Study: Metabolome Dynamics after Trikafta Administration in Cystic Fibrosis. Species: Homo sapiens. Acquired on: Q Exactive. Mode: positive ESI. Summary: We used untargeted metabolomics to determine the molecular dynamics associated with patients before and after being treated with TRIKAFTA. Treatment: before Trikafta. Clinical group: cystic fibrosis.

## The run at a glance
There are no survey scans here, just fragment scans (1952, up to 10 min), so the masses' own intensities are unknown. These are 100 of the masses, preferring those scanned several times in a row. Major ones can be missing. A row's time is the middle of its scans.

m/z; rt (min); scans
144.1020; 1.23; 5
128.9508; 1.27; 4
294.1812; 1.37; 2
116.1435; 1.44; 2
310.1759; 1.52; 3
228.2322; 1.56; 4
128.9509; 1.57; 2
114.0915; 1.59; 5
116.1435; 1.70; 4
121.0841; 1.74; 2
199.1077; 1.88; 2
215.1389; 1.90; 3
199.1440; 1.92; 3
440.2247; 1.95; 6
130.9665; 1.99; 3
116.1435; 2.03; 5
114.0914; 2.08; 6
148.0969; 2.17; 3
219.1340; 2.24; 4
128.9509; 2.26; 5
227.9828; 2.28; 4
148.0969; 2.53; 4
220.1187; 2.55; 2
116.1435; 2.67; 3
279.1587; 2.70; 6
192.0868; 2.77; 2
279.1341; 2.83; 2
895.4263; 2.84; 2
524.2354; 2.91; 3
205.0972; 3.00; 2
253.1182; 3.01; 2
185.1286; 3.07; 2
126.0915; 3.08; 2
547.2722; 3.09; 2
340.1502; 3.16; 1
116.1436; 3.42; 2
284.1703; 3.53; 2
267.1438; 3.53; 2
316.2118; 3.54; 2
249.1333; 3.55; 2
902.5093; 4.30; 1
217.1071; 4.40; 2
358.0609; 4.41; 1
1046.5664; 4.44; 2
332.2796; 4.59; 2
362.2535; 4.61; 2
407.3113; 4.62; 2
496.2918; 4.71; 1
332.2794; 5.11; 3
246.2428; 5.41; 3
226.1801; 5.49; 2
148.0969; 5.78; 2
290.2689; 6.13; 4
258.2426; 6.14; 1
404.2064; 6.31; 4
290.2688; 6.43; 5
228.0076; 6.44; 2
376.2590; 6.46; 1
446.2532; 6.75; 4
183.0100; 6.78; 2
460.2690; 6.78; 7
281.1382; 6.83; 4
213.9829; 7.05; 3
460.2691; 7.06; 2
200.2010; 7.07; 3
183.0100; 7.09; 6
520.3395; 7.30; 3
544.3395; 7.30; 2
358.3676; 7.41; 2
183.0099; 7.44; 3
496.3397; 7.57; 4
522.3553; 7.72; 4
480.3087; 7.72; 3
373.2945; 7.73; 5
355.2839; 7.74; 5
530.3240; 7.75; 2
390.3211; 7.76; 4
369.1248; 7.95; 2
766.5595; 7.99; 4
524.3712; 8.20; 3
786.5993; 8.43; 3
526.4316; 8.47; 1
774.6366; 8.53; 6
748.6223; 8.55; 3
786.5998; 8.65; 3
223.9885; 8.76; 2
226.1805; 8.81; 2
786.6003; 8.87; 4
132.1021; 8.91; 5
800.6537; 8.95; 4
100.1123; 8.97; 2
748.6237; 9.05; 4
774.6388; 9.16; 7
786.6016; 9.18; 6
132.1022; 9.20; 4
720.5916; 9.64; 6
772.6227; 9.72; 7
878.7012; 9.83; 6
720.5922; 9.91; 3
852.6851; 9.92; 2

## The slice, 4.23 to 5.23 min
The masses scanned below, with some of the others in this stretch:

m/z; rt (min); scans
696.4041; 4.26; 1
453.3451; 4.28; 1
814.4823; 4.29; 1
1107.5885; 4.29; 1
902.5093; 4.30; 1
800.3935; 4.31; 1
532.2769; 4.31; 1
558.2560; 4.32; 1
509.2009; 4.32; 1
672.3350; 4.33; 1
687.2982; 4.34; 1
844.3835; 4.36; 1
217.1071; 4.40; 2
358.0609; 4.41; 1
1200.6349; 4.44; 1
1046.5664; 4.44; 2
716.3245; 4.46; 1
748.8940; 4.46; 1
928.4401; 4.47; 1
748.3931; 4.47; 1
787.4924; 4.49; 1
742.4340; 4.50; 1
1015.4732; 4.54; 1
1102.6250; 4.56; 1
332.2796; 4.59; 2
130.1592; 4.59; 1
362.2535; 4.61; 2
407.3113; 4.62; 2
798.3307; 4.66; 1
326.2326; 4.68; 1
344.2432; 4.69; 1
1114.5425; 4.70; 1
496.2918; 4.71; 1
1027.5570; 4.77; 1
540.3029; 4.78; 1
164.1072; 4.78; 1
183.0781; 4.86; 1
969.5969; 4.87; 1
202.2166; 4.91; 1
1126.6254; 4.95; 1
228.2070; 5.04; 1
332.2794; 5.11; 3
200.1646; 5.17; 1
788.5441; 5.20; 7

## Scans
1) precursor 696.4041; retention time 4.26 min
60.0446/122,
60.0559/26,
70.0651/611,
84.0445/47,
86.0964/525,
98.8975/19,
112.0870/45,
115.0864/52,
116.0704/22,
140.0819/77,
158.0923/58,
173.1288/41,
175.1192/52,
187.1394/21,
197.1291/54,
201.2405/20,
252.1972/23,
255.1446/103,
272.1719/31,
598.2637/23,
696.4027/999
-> Ion C31H54N9O9+, likely [M+H]+ of C31H53N9O9; structure open. Confidence 0.98. Likely class: Polypeptides.
Fragment ions:
60.0446: C2H6NO+
70.0651: C4H8N+
84.0445: C4H6NO+
86.0964: C5H12N+
112.0870: C5H10N3+
115.0864: C5H11N2O+
140.0819: C6H10N3O+
158.0923: C6H12N3O2+
173.1288: C8H17N2O2+
175.1192: C6H15N4O2+
197.1291: C10H17N2O2+
272.1719: C11H22N5O3+
696.4027: precursor

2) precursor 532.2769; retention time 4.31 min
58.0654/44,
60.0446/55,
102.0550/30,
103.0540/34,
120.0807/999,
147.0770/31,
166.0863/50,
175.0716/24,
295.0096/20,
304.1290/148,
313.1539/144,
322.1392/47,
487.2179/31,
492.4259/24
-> Small ions: 120.0807 C8H10N+, 60.0446 C2H6NO+. Possible markers: 120.0807 (phenylalanine immonium).

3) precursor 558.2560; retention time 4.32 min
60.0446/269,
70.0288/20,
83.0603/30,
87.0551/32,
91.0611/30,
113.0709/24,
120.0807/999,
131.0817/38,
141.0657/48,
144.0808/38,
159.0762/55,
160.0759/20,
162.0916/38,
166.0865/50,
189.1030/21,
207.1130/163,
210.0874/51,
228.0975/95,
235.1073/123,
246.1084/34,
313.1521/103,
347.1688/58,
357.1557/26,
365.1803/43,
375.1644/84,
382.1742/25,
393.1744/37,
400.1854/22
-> Ion C27H36N5O8+, likely [M+H]+ of C27H35N5O8; structure open. Confidence 0.99. Likely class: Polypeptides.
Fragment ions:
60.0446: C2H6NO+
120.0807: C8H10N+
141.0657: C6H9N2O2+
159.0762: C6H11N2O3+
166.0865: C9H12NO2+
207.1130: C11H15N2O2+
210.0874: C9H12N3O3+
228.0975: C9H14N3O4+
235.1073: C12H15N2O3+
Possible structures for C27H35N5O8 [M+H]+ (probability):
CC(NC(=O)C(N)CO)C(=O)NC(CO)C(=O)NC(Cc1ccccc1)C(=O)NC(Cc1ccccc1)C(=O)O (in silico) (13%)
CC(N)C(=O)NC(CO)C(=O)NC(CO)C(=O)NC(Cc1ccccc1)C(=O)NC(Cc1ccccc1)C(=O)O (in silico) (9%)
none of these (78%)

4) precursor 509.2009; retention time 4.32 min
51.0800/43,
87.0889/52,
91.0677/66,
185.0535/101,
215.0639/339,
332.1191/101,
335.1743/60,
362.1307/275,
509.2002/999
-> The ion is C24H30N4NaO7+. This ion alone may not settle the call.

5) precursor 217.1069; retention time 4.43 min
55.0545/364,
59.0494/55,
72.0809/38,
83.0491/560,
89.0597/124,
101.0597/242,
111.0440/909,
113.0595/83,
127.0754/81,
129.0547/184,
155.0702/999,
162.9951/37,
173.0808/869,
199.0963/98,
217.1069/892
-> Ion C10H17O5+, likely [M+H]+ of C10H16O5; structure open. Confidence 0.87.
Fragment ions:
55.0545: C4H7+
59.0494: C3H7O+
83.0491: C5H7O+
89.0597: C4H9O2+
101.0597: C5H9O2+
111.0440: C6H7O2+
113.0595: C6H9O2+
127.0754: C7H11O2+
129.0547: C6H9O3+
155.0702: C8H11O3+
173.0808: C8H13O4+
199.0963: C10H15O4+
217.1069: precursor

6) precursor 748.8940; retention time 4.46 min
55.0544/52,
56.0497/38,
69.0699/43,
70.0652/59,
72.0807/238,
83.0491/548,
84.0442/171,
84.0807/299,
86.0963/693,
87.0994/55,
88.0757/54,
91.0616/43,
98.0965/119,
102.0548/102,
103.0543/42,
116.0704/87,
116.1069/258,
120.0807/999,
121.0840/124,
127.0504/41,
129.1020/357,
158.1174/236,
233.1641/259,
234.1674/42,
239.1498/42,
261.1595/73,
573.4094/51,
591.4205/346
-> Small ions: 158.1174 C8H16NO2+, 129.1020 C6H13N2O+, 120.0807 C8H10N+, 116.1069 C6H14NO+, 116.0704 C5H10NO2+, 102.0548 C4H8NO2+, 98.0965 C6H12N+, 88.0757 C4H10NO+, 86.0963 C5H12N+, 84.0807 C5H10N+, 84.0442 C4H6NO+, 83.0491 C5H7O+, 72.0807 C4H10N+, 70.0652 C4H8N+, 55.0544 C4H7+. Possible markers: 120.0807 (phenylalanine immonium), 86.0963 (leucine or isoleucine immonium), 84.0807 (lysine or pipecolate immonium).

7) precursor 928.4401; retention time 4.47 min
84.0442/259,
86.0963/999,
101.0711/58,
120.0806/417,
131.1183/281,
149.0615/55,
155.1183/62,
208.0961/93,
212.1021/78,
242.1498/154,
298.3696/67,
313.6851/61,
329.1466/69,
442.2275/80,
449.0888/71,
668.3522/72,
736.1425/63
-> Small ions: 155.1183 C8H15N2O+, 131.1183 C6H15N2O+, 120.0806 C8H10N+, 101.0711 C4H9N2O+, 86.0963 C5H12N+, 84.0442 C4H6NO+. Possible markers: 120.0806 (phenylalanine immonium), 86.0963 (leucine or isoleucine immonium), 84.0442 (glutamate or glutamine fragment).

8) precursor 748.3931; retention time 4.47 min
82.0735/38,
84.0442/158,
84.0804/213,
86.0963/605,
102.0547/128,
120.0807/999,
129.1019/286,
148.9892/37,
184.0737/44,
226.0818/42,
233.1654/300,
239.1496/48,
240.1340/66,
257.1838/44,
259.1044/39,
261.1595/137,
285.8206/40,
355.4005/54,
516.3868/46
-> Small ions: 129.1019 C6H13N2O+, 120.0807 C8H10N+, 102.0547 C4H8NO2+, 86.0963 C5H12N+, 84.0804 C5H10N+, 84.0442 C4H6NO+. Possible markers: 120.0807 (phenylalanine immonium), 84.0804 (lysine or pipecolate immonium), 84.0442 (glutamate or glutamine fragment).

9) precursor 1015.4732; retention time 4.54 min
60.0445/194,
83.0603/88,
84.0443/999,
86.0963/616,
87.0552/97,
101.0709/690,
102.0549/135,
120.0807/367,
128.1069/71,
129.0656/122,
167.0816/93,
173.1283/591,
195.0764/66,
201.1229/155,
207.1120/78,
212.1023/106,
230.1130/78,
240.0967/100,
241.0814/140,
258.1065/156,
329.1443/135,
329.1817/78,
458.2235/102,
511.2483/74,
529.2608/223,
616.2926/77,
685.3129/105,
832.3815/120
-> Small ions: 173.1283 C8H17N2O2+, 167.0816 C8H11N2O2+, 129.0656 C5H9N2O2+, 128.1069 C7H14NO+, 120.0807 C8H10N+, 102.0549 C4H8NO2+, 101.0709 C4H9N2O+, 87.0552 C3H7N2O+, 86.0963 C5H12N+, 84.0443 C4H6NO+, 83.0603 C4H7N2+, 60.0445 C2H6NO+. Possible markers: 120.0807 (phenylalanine immonium), 86.0963 (leucine or isoleucine immonium), 84.0443 (glutamate or glutamine fragment).

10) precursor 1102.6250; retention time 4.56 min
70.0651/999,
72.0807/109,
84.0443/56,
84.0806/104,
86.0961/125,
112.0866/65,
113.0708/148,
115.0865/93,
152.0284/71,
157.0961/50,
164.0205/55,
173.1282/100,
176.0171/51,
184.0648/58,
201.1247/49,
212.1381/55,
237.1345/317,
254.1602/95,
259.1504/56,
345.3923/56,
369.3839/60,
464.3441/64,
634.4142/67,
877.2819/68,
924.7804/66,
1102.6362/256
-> Small ions: 173.1282 C8H17N2O2+, 115.0865 C5H11N2O+, 113.0708 C5H9N2O+, 112.0866 C5H10N3+, 86.0961 C5H12N+, 84.0806 C5H10N+, 84.0443 C4H6NO+, 72.0807 C4H10N+, 70.0651 C4H8N+. Possible markers: 70.0651 (proline immonium).

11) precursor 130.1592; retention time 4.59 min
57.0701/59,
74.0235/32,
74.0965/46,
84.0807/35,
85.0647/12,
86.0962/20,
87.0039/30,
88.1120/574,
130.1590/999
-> The ion is C8H20N+. Confidence 1.00.
Fragment ions:
57.0701: C4H9+
74.0965: C4H12N+
88.1120: C5H14N+
130.1590: precursor

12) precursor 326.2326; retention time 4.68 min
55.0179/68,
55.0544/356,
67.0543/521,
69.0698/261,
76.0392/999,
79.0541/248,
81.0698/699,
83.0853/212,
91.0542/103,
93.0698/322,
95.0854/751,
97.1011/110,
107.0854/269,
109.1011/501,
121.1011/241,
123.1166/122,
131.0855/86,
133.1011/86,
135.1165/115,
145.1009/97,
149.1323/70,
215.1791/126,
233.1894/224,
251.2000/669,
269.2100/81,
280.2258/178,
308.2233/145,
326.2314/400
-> The ion is C18H32NO4+. Confidence 0.99.
Fragment ions:
55.0179: C3H3O+
55.0544: C4H7+
67.0543: C5H7+
69.0698: C5H9+
76.0392: C2H6NO2+
79.0541: C6H7+
81.0698: C6H9+
83.0853: C6H11+
91.0542: C7H7+
93.0698: C7H9+
95.0854: C7H11+
97.1011: C7H13+
107.0854: C8H11+
109.1011: C8H13+
121.1011: C9H13+
123.1166: C9H15+
131.0855: C10H11+
133.1011: C10H13+
135.1165: C10H15+
145.1009: C11H13+
149.1323: C11H17+
215.1791: C16H23+
233.1894: C16H25O+
251.2000: C16H27O2+
326.2314: precursor

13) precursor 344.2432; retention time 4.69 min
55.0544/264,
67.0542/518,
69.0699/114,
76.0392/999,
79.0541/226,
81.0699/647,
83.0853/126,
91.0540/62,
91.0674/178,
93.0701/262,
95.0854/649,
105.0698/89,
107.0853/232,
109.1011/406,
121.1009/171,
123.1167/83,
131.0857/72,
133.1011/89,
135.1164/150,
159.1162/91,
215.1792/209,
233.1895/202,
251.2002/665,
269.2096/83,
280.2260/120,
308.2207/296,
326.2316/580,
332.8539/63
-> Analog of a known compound (O=C(O)CCCCCCCCCCC(=O)CCCCC(=O)O); mass difference +29.0265, +CH3N. 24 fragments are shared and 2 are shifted. Ion C18H34NO5+, neutral C18H33NO5. The link is tentative.
Fragment ions:
55.0544: C4H7+
67.0542: C5H7+
69.0699: C5H9+
79.0541: C6H7+
81.0699: C6H9+
83.0853: C6H11+
91.0540: C7H7+
93.0701: C7H9+
95.0854: C7H11+
105.0698: C8H9+
107.0853: C8H11+
109.1011: C8H13+
121.1009: C9H13+
123.1167: C9H15+
131.0857: C10H11+
133.1011: C10H13+
135.1164: C10H15+
159.1162: C12H15+
215.1792: C16H23+
233.1895: C16H25O+
251.2002: C16H27O2+
326.2316: C18H32NO4+

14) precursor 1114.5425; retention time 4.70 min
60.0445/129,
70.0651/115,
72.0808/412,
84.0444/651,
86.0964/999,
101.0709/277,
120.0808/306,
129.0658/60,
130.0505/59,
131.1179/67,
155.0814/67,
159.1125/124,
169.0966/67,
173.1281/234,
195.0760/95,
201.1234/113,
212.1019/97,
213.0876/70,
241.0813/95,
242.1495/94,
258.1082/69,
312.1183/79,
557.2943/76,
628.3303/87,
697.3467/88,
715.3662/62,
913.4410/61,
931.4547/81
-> Small ions: 173.1281 C8H17N2O2+, 159.1125 C7H15N2O2+, 155.0814 C7H11N2O2+, 131.1179 C6H15N2O+, 129.0658 C5H9N2O2+, 120.0808 C8H10N+, 101.0709 C4H9N2O+, 86.0964 C5H12N+, 84.0444 C4H6NO+, 72.0808 C4H10N+, 70.0651 C4H8N+, 60.0445 C2H6NO+. Possible markers: 120.0808 (phenylalanine immonium), 86.0964 (leucine or isoleucine immonium), 84.0444 (glutamate or glutamine fragment).

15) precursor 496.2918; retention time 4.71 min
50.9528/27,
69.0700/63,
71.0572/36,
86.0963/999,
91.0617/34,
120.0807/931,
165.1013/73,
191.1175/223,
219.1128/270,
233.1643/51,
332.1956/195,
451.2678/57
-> Tentative composition C27H38N5O4+. Confidence 0.80.
Fragment ions:
69.0700: C5H9+
86.0963: C5H12N+
120.0807: C8H10N+
165.1013: C9H13N2O+
191.1175: C11H15N2O+
219.1128: C12H15N2O2+
233.1643: C14H21N2O+
332.1956: C18H26N3O3+

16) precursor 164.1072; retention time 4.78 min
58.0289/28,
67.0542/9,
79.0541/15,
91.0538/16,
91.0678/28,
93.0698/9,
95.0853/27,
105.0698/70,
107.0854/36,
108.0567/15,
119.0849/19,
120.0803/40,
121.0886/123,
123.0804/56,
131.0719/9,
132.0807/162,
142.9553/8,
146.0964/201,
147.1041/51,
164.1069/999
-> Ion C10H14NO+, likely [M+H]+ of C10H13NO; structure open. Confidence 0.87.
Fragment ions:
58.0289: C2H4NO+
67.0542: C5H7+
79.0541: C6H7+
91.0538: C7H7+
95.0853: C7H11+
105.0698: C8H9+
107.0854: C8H11+
119.0849: C9H11+
120.0803: C8H10N+
121.0886: C8H11N+•
123.0804: C8H11O+
132.0807: C9H10N+
146.0964: C10H12N+
147.1041: C10H13N+•
164.1069: precursor

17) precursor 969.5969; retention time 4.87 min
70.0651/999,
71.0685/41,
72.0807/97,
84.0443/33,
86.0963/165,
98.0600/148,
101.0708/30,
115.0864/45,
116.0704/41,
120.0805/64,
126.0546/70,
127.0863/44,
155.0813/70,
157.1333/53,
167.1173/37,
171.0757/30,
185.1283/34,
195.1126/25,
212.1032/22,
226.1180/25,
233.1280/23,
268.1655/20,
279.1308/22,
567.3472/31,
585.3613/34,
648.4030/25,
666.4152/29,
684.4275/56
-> Small ions: 157.1333 C8H17N2O+, 155.0813 C7H11N2O2+, 126.0546 C6H8NO2+, 120.0805 C8H10N+, 98.0600 C5H8NO+, 86.0963 C5H12N+, 72.0807 C4H10N+, 70.0651 C4H8N+. Possible markers: 86.0963 (leucine or isoleucine immonium), 70.0651 (proline immonium).

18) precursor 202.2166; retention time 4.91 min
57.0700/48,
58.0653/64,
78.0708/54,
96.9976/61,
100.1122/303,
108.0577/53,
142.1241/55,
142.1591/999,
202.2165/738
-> Ion C12H28NO+, likely [M+H]+ of C12H27NO; structure open. Confidence 0.93.
Fragment ions:
57.0700: C4H9+
58.0653: C3H8N+
100.1122: C6H14N+
142.1591: C9H20N+
202.2165: precursor
Possible structures for C12H27NO [M+H]+ (probability):
4-(dibutylamino)butan-2-ol, CCCCN(CCCC)CCC(C)O (in silico) (11%)
none of these (89%)

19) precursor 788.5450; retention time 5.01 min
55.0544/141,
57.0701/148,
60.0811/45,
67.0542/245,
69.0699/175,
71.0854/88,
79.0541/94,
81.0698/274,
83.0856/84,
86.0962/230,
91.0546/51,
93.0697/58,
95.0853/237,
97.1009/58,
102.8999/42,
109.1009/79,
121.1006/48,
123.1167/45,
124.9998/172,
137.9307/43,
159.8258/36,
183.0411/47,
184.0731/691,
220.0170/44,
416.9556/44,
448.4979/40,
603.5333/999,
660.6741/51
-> [M+H]+ of PS 36:2, C42H78NO10P (rule-based lipid annotation).
Fragment ions:
55.0544: C4H7+
57.0701: C4H9+
67.0542: C5H7+
69.0699: C5H9+
71.0854: C5H11+
79.0541: C6H7+
81.0698: C6H9+
83.0856: C6H11+
91.0546: C7H7+
93.0697: C7H9+
95.0853: C7H11+
97.1009: C7H13+
109.1009: C8H13+
121.1006: C9H13+
123.1167: C9H15+
183.0411: C5H12O5P+
603.5333: C39H71O4+

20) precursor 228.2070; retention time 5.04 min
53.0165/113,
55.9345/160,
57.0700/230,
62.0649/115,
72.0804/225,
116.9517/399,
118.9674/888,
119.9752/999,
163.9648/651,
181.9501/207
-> Small ions: 72.0804 C4H10N+, 57.0700 C4H9+.

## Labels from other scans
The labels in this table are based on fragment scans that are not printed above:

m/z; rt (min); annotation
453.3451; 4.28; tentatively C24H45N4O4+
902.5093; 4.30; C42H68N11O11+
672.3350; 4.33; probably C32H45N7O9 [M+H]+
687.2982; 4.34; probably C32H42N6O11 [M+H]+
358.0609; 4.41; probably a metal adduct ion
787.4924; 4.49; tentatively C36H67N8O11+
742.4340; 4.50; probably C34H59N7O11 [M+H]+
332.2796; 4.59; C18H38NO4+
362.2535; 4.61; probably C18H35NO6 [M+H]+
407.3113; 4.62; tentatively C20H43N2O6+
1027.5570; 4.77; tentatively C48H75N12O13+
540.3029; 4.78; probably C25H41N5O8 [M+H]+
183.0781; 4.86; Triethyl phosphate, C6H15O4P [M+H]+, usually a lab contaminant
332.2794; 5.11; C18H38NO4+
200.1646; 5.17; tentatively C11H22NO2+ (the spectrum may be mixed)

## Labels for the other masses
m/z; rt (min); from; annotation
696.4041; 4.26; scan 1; probably C31H53N9O9 [M+H]+
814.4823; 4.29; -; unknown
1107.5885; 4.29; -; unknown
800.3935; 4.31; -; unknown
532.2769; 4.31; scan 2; unknown
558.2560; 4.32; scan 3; probably C27H35N5O8 [M+H]+
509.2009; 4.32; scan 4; probably C24H30N4NaO7+
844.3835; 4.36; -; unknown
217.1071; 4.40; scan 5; probably C10H16O5 [M+H]+
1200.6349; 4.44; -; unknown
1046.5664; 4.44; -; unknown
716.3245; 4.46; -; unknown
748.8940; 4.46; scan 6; unknown
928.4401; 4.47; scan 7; unknown
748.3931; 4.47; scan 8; unknown
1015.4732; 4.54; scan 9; unknown
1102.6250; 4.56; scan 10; unknown
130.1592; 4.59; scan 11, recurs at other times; C8H20N+ (perhaps background, or a peak's tail)
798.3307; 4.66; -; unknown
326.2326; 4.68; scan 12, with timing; probably [M+H-2H2O]+ of the molecule that gives 362.2535 (C18H35NO6)
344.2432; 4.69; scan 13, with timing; probably [M+H-H2O]+ of the molecule that gives 362.2535 (C18H35NO6)
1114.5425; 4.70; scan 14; unknown
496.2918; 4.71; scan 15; tentatively C27H38N5O4+
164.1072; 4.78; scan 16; probably C10H13NO [M+H]+
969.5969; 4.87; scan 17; unknown
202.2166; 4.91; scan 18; probably C12H27NO [M+H]+
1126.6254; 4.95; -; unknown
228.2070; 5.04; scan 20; unknown
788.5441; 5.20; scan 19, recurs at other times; PS 36:2, C42H78NO10P [M+H]+ (perhaps background, or a peak's tail)

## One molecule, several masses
- At 4.61 min, 3 masses probably come from one molecule, C18H35NO6: 362.2535 [M+H]+, 344.2432 [M+H-H2O]+ and 326.2326 [M+H-2H2O]+.